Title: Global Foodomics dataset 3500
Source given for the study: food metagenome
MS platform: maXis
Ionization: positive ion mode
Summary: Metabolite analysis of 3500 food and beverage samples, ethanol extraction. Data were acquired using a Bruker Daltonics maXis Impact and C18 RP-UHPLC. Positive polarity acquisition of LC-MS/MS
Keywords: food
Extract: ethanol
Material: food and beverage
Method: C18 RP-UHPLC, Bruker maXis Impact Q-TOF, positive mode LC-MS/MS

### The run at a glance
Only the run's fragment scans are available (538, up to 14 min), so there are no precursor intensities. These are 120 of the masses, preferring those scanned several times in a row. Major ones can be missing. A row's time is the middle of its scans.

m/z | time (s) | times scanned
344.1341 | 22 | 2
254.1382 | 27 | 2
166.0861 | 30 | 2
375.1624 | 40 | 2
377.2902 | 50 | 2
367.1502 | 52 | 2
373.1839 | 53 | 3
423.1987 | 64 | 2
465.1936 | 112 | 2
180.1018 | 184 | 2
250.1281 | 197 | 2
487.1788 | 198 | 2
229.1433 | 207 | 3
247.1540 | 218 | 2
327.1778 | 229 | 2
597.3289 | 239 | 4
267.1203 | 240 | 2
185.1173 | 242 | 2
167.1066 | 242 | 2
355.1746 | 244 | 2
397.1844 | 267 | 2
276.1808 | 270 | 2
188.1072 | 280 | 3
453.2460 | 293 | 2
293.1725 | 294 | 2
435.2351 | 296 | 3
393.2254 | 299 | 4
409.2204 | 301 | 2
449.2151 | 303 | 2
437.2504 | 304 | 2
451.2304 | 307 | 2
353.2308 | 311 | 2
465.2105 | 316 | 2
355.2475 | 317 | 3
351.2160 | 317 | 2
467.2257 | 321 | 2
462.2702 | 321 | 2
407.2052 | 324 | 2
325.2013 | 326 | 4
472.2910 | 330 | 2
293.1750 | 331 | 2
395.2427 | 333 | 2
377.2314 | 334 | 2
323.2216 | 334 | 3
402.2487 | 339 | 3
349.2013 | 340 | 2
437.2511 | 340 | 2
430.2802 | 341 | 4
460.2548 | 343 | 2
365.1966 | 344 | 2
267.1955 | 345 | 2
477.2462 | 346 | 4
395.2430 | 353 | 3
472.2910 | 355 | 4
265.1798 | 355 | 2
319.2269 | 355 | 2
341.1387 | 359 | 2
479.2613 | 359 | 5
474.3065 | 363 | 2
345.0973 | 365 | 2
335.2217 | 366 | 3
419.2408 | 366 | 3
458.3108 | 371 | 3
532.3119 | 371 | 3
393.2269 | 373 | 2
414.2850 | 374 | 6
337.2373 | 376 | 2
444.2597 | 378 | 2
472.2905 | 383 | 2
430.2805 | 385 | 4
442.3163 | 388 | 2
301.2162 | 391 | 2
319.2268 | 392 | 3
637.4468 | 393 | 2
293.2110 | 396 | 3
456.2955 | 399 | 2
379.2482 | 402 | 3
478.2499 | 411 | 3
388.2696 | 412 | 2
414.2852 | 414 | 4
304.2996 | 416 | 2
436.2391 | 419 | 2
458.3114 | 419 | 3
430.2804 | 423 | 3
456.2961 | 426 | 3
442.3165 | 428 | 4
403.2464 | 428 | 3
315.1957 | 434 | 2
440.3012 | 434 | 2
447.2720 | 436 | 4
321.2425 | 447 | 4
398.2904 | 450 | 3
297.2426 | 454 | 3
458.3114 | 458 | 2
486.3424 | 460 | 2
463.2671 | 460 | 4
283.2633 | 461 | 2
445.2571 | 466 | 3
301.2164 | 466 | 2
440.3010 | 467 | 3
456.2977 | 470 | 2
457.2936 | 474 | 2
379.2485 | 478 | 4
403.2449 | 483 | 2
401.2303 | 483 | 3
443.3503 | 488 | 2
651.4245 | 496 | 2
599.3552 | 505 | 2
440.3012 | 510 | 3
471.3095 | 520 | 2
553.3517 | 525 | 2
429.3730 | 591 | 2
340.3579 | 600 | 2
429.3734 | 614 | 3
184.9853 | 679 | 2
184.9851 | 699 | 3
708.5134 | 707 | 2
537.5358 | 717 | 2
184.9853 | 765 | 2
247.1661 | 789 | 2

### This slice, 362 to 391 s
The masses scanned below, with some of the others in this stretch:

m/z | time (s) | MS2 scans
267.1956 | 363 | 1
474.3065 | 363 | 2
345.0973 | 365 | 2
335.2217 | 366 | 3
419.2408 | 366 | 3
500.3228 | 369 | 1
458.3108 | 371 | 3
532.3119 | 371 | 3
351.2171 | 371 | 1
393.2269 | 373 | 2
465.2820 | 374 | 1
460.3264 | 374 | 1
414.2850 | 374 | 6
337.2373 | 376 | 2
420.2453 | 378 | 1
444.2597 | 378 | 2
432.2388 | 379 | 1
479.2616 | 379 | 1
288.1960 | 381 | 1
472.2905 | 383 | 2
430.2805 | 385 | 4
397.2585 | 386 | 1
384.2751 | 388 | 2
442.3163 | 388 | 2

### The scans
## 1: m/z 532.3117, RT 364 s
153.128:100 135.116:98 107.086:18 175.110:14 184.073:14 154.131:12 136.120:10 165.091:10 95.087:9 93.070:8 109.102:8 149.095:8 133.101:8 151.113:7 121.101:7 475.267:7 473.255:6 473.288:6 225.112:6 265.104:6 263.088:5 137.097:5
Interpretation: Likely formula C26H42O10 ([M+NH4]+, ion C26H46NO10+).
Assigned peaks: m/z 93.070 C7H9+ | m/z 107.086 C8H11+ | m/z 109.102 C8H13+ | m/z 137.097 C9H13O+ | m/z 165.091 C10H13O2+ | m/z 225.112 C12H17O4+

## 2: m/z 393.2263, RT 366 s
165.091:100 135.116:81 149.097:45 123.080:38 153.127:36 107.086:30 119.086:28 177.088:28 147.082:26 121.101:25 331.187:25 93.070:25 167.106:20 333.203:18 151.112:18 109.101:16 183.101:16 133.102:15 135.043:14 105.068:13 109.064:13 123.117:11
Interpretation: Likely formula C22H32O6 ([M+H]+, ion C22H33O6+).
Assigned peaks: m/z 93.070 C7H9+ | m/z 107.086 C8H11+ | m/z 109.064 C7H9O+ | m/z 109.101 C8H13+ | m/z 119.086 C9H11+ | m/z 165.091 C10H13O2+ | m/z 167.106 C10H15O2+ | m/z 183.101 C10H15O3+

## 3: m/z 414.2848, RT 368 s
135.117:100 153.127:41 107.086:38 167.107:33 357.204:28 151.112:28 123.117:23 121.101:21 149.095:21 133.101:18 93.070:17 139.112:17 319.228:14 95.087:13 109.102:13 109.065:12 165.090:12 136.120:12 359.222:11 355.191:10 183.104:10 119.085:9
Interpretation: Likely formula C22H36O6 ([M+NH4]+, ion C22H40NO6+).
Assigned peaks: m/z 93.070 C7H9+ | m/z 107.086 C8H11+ | m/z 109.065 C7H9O+ | m/z 109.102 C8H13+ | m/z 119.085 C9H11+ | m/z 139.112 C9H15O+ | m/z 165.090 C10H13O2+ | m/z 167.107 C10H15O2+ | m/z 319.228 C20H31O3+

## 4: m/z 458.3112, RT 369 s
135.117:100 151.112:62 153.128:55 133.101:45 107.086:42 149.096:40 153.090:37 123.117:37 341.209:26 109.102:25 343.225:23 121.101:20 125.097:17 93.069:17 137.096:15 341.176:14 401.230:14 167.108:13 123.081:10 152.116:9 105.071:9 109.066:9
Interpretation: Likely formula C24H40O7 ([M+NH4]+, ion C24H44NO7+).
Assigned peaks: m/z 93.069 C7H9+ | m/z 107.086 C8H11+ | m/z 109.066 C7H9O+ | m/z 109.102 C8H13+ | m/z 125.097 C8H13O+ | m/z 137.096 C9H13O+ | m/z 153.090 C9H13O2+ | m/z 341.209 C22H29O3+ | m/z 343.225 C22H31O3+

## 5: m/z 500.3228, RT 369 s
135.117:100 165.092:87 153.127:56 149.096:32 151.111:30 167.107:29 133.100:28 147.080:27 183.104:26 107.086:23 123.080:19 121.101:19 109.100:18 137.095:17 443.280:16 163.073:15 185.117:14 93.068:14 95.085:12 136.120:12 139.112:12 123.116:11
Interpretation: Best ion formula, uncertain: C26H46NO8+.
Assigned peaks: m/z 95.085 C7H11+ | m/z 107.086 C8H11+ | m/z 139.112 C9H15O+ | m/z 147.080 C10H11O+ | m/z 165.092 C10H13O2+ | m/z 167.107 C10H15O2+ | m/z 183.104 C13H13N+• | m/z 185.117 C10H17O3+

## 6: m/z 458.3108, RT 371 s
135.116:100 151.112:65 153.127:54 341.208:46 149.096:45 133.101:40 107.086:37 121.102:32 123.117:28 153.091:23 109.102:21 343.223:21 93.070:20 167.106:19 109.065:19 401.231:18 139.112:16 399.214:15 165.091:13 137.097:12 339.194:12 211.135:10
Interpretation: Likely formula C24H40O7 ([M+NH4]+, ion C24H44NO7+).
Assigned peaks: m/z 93.070 C7H9+ | m/z 107.086 C8H11+ | m/z 109.065 C7H9O+ | m/z 137.097 C9H13O+ | m/z 139.112 C9H15O+ | m/z 153.091 C9H13O2+ | m/z 165.091 C10H13O2+ | m/z 167.106 C10H15O2+ | m/z 211.135 C15H17N+•

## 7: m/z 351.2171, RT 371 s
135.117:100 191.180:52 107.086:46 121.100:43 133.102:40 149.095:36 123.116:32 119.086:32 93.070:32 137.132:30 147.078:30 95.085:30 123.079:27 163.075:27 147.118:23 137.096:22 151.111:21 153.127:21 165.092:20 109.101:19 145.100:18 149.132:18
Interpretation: Likely formula C20H30O5 ([M+H]+, ion C20H31O5+).
Assigned peaks: m/z 93.070 C7H9+ | m/z 95.085 C7H11+ | m/z 107.086 C8H11+ | m/z 109.101 C8H13+ | m/z 119.086 C9H11+ | m/z 137.096 C9H13O+ | m/z 137.132 C10H17+ | m/z 145.100 C11H13+ | m/z 149.132 C11H17+ | m/z 163.075 C10H11O2+ | m/z 165.092 C10H13O2+ | m/z 191.180 C14H23+

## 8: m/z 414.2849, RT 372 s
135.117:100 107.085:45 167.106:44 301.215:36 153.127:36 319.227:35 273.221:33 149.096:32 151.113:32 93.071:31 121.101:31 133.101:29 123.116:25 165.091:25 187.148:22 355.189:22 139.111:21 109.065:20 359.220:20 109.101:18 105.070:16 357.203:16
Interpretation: Likely formula C22H36O6 ([M+NH4]+, ion C22H40NO6+).
Assigned peaks: m/z 93.071 C7H9+ | m/z 105.070 C8H9+ | m/z 107.085 C8H11+ | m/z 109.065 C7H9O+ | m/z 109.101 C8H13+ | m/z 139.111 C9H15O+ | m/z 165.091 C10H13O2+ | m/z 167.106 C10H15O2+ | m/z 187.148 C14H19+ | m/z 273.221 C19H29O+ | m/z 301.215 C20H29O2+ | m/z 319.227 C20H31O3+

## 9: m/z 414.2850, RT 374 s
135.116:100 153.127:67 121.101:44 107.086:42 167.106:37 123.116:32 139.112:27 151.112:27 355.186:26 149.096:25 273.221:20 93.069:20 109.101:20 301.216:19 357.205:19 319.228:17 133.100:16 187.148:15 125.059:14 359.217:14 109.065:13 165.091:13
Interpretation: Likely formula C22H36O6 ([M+NH4]+, ion C22H40NO6+).
Assigned peaks: m/z 93.069 C7H9+ | m/z 107.086 C8H11+ | m/z 109.065 C7H9O+ | m/z 109.101 C8H13+ | m/z 125.059 C7H9O2+ | m/z 139.112 C9H15O+ | m/z 165.091 C10H13O2+ | m/z 167.106 C10H15O2+ | m/z 187.148 C14H19+ | m/z 273.221 C19H29O+ | m/z 301.216 C20H29O2+ | m/z 319.228 C20H31O3+

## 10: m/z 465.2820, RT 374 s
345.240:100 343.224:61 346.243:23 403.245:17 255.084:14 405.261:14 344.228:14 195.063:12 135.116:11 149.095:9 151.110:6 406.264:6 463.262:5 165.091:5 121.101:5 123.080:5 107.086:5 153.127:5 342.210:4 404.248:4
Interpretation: Likely formula C24H42O7 ([M+Na]+, ion C24H42NaO7+).
Assigned peaks: m/z 107.086 C8H11+ | m/z 165.091 C10H13O2+ | m/z 195.063 C8H12NaO4+ | m/z 255.084 C10H16NaO6+ | m/z 343.224 C20H32NaO3+ | m/z 403.245 C22H36NaO5+ (C2H6O2 lost) | m/z 405.261 C22H38NaO5+ (C2H4O2 lost)

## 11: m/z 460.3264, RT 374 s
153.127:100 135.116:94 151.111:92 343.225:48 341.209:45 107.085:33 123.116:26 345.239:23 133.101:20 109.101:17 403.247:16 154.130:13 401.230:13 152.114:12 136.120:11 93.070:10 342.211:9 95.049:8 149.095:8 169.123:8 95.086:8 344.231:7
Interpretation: Comes out with scan 10, and together they fit one molecule, C24H42O7, as [M+Na]+ there and [M+NH4]+ here. So this ion is probably C24H46NO7+.
Assigned peaks: m/z 93.070 C7H9+ | m/z 95.049 C6H7O+ | m/z 95.086 C7H11+ | m/z 107.085 C8H11+ | m/z 109.101 C8H13+ | m/z 169.123 C10H17O2+ | m/z 343.225 C22H31O3+

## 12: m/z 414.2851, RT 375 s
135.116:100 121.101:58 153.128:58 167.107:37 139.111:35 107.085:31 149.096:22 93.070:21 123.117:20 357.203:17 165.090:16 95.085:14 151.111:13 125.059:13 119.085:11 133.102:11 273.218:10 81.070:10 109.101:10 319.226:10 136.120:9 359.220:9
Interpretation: Likely formula C22H36O6 ([M+NH4]+, ion C22H40NO6+).
Assigned peaks: m/z 81.070 C6H9+ | m/z 93.070 C7H9+ | m/z 95.085 C7H11+ | m/z 107.085 C8H11+ | m/z 109.101 C8H13+ | m/z 119.085 C9H11+ | m/z 125.059 C7H9O2+ | m/z 139.111 C9H15O+ | m/z 165.090 C10H13O2+ | m/z 167.107 C10H15O2+ | m/z 319.226 C20H31O3+

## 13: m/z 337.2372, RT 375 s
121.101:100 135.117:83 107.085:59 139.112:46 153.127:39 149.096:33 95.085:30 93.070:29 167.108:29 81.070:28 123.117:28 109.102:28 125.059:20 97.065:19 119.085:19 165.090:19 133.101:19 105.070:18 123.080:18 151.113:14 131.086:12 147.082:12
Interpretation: Likely formula C20H32O4 ([M+H]+, ion C20H33O4+).
Assigned peaks: m/z 81.070 C6H9+ | m/z 93.070 C7H9+ | m/z 95.085 C7H11+ | m/z 97.065 C6H9O+ | m/z 105.070 C8H9+ | m/z 107.085 C8H11+ | m/z 109.102 C8H13+ | m/z 119.085 C9H11+ | m/z 125.059 C7H9O2+ | m/z 131.086 C10H11+ | m/z 139.112 C9H15O+ | m/z 165.090 C10H13O2+

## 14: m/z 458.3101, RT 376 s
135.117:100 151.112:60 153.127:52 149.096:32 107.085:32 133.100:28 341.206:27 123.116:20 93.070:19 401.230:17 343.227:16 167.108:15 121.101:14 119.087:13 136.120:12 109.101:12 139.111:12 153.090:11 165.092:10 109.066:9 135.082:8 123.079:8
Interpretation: Likely formula C24H40O7 ([M+NH4]+, ion C24H44NO7+).
Assigned peaks: m/z 93.070 C7H9+ | m/z 107.085 C8H11+ | m/z 109.101 C8H13+ | m/z 139.111 C9H15O+ | m/z 153.090 C9H13O2+ | m/z 343.227 C22H31O3+

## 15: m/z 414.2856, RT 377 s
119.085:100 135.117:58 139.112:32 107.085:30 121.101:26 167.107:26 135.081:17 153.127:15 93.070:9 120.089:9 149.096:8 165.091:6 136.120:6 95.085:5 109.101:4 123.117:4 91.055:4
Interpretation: Likely formula C22H36O6 ([M+NH4]+, ion C22H40NO6+).
Assigned peaks: m/z 91.055 C7H7+ | m/z 93.070 C7H9+ | m/z 95.085 C7H11+ | m/z 107.085 C8H11+ | m/z 109.101 C8H13+ | m/z 119.085 C9H11+ | m/z 135.081 C9H11O+ | m/z 139.112 C9H15O+ | m/z 165.091 C10H13O2+ | m/z 167.107 C10H15O2+

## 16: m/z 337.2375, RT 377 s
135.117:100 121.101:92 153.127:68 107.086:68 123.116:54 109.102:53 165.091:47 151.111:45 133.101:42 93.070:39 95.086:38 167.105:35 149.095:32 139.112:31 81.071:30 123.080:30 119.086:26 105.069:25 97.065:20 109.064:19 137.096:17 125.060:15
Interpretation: Ion formula C20H33O4+; adduct and structure open.
Assigned peaks: m/z 81.071 C6H9+ | m/z 93.070 C7H9+ | m/z 95.086 C7H11+ | m/z 97.065 C6H9O+ | m/z 107.086 C8H11+ | m/z 109.064 C7H9O+ | m/z 109.102 C8H13+ | m/z 119.086 C9H11+ | m/z 125.060 C7H9O2+ | m/z 137.096 C9H13O+ | m/z 139.112 C9H15O+ | m/z 165.091 C10H13O2+

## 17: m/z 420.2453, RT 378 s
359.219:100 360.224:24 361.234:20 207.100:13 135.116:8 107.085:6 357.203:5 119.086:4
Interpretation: Small ions: 107.085 C8H11+. No confident formula. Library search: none.

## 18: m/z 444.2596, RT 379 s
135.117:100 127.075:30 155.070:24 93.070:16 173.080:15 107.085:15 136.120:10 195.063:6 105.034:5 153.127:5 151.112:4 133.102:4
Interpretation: Likely formula C22H34O8 ([M+NH4]+, ion C22H38NO8+).
Assigned peaks: m/z 93.070 C7H9+ | m/z 107.085 C8H11+ | m/z 127.075 C7H11O2+ | m/z 155.070 C8H11O3+ | m/z 173.080 C8H13O4+

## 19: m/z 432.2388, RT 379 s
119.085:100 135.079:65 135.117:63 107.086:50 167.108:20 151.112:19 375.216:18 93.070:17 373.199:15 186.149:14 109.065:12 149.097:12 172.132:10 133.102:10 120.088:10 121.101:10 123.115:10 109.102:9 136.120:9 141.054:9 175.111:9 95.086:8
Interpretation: Ion formula C24H34NO6+; adduct and structure open.
Structure candidates for C24H30O6 [M+NH4]+, most likely first: Eplerenone, COC(=O)C1C=C2CC(=O)CCC2(C)C23OC2CC2(C)C(CCC24CCC(=O)O4)C13 (0.06) | Myrtucommulone B, CC(C)C(=O)c1c(O)cc(O)c2c1OC1=C(C(=O)C(C)(C)C(=O)C1(C)C)C2C(C)C (0.05) | other (0.89)
Assigned peaks: m/z 93.070 C7H9+ | m/z 95.086 C7H11+ | m/z 107.086 C8H11+ | m/z 109.065 C7H9O+ | m/z 119.085 C9H11+ | m/z 135.079 C9H11O+ | m/z 141.054 C7H9O3+ | m/z 172.132 C9H18NO2+ | m/z 175.111 C12H15O+ | m/z 186.149 C10H20NO2+ | m/z 373.199 C22H29O5+ (C2H5NO lost) | m/z 375.216 C22H31O5+ (C2H3NO lost)

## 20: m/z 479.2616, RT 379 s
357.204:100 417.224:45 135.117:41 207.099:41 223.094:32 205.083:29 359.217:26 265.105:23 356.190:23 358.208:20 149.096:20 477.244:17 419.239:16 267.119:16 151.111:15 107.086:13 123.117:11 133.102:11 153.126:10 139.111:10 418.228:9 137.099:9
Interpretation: Likely formula C24H40O8 ([M+Na]+, ion C24H40NaO8+).
Assigned peaks: m/z 107.086 C8H11+ | m/z 139.111 C9H15O+ | m/z 205.083 C10H14NaO3+ | m/z 207.099 C10H16NaO3+ | m/z 223.094 C10H16NaO4+ | m/z 265.105 C12H18NaO5+ | m/z 267.119 C12H20NaO5+ | m/z 359.217 C20H32NaO4+ | m/z 417.224 C22H34NaO6+ (C2H6O2 lost) | m/z 419.239 C22H36NaO6+ (C2H4O2 lost)

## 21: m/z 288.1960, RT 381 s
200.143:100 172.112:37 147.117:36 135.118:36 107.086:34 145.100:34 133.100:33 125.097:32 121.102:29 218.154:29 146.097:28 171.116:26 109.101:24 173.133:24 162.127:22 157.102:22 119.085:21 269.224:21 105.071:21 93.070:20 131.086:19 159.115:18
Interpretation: Best ion formula, uncertain: C18H26NO2+.
Assigned peaks: m/z 93.070 C7H9+ | m/z 107.086 C8H11+ | m/z 109.101 C8H13+ | m/z 119.085 C9H11+ | m/z 131.086 C10H11+ | m/z 146.097 C10H12N+ | m/z 147.117 C11H15+ | m/z 162.127 C11H16N+ | m/z 171.116 C13H15+ | m/z 172.112 C12H14N+ | m/z 173.133 C13H17+ | m/z 200.143 C14H18N+ (C4H8O2 lost) | m/z 218.154 C14H20NO+ (C4H6O lost)

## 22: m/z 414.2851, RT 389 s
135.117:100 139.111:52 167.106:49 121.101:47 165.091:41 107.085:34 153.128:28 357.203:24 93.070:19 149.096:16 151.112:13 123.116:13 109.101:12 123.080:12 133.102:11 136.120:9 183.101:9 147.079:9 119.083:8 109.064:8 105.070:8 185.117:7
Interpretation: Likely formula C22H36O6 ([M+NH4]+, ion C22H40NO6+).
Assigned peaks: m/z 93.070 C7H9+ | m/z 105.070 C8H9+ | m/z 107.085 C8H11+ | m/z 109.064 C7H9O+ | m/z 109.101 C8H13+ | m/z 139.111 C9H15O+ | m/z 147.079 C10H11O+ | m/z 165.091 C10H13O2+ | m/z 167.106 C10H15O2+ | m/z 183.101 C10H15O3+ | m/z 185.117 C10H17O3+

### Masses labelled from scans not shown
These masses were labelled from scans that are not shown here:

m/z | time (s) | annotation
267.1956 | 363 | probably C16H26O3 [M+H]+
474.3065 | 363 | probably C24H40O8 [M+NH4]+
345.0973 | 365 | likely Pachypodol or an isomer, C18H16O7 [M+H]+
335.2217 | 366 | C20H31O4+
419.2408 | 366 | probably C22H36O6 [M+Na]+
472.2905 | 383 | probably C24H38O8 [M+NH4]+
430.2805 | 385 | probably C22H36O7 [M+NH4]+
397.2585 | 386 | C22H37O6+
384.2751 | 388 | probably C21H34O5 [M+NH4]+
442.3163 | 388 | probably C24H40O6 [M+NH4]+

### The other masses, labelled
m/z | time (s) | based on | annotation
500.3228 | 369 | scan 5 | tentatively C26H46NO8+
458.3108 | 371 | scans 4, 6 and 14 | probably C24H40O7 [M+NH4]+
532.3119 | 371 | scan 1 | probably C26H42O10 [M+NH4]+
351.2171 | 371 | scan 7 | probably C20H30O5 [M+H]+
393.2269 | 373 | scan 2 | probably C22H32O6 [M+H]+
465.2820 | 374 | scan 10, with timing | probably [M+Na]+ of the molecule that gives 460.3264 (C24H42O7)
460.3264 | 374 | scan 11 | probably C24H42O7 [M+NH4]+
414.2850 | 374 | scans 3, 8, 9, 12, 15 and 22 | probably C22H36O6 [M+NH4]+
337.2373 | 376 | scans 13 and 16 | probably C20H32O4 [M+H]+
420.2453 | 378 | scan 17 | unlabelled
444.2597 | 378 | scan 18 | probably C22H34O8 [M+NH4]+
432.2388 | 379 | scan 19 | C24H34NO6+
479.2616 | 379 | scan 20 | probably C24H40O8 [M+Na]+
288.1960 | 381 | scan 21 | tentatively C18H26NO2+

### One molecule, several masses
- At 374 s, 2 masses probably come from one molecule, C24H42O7: 460.3264 [M+NH4]+ and 465.2820 [M+Na]+.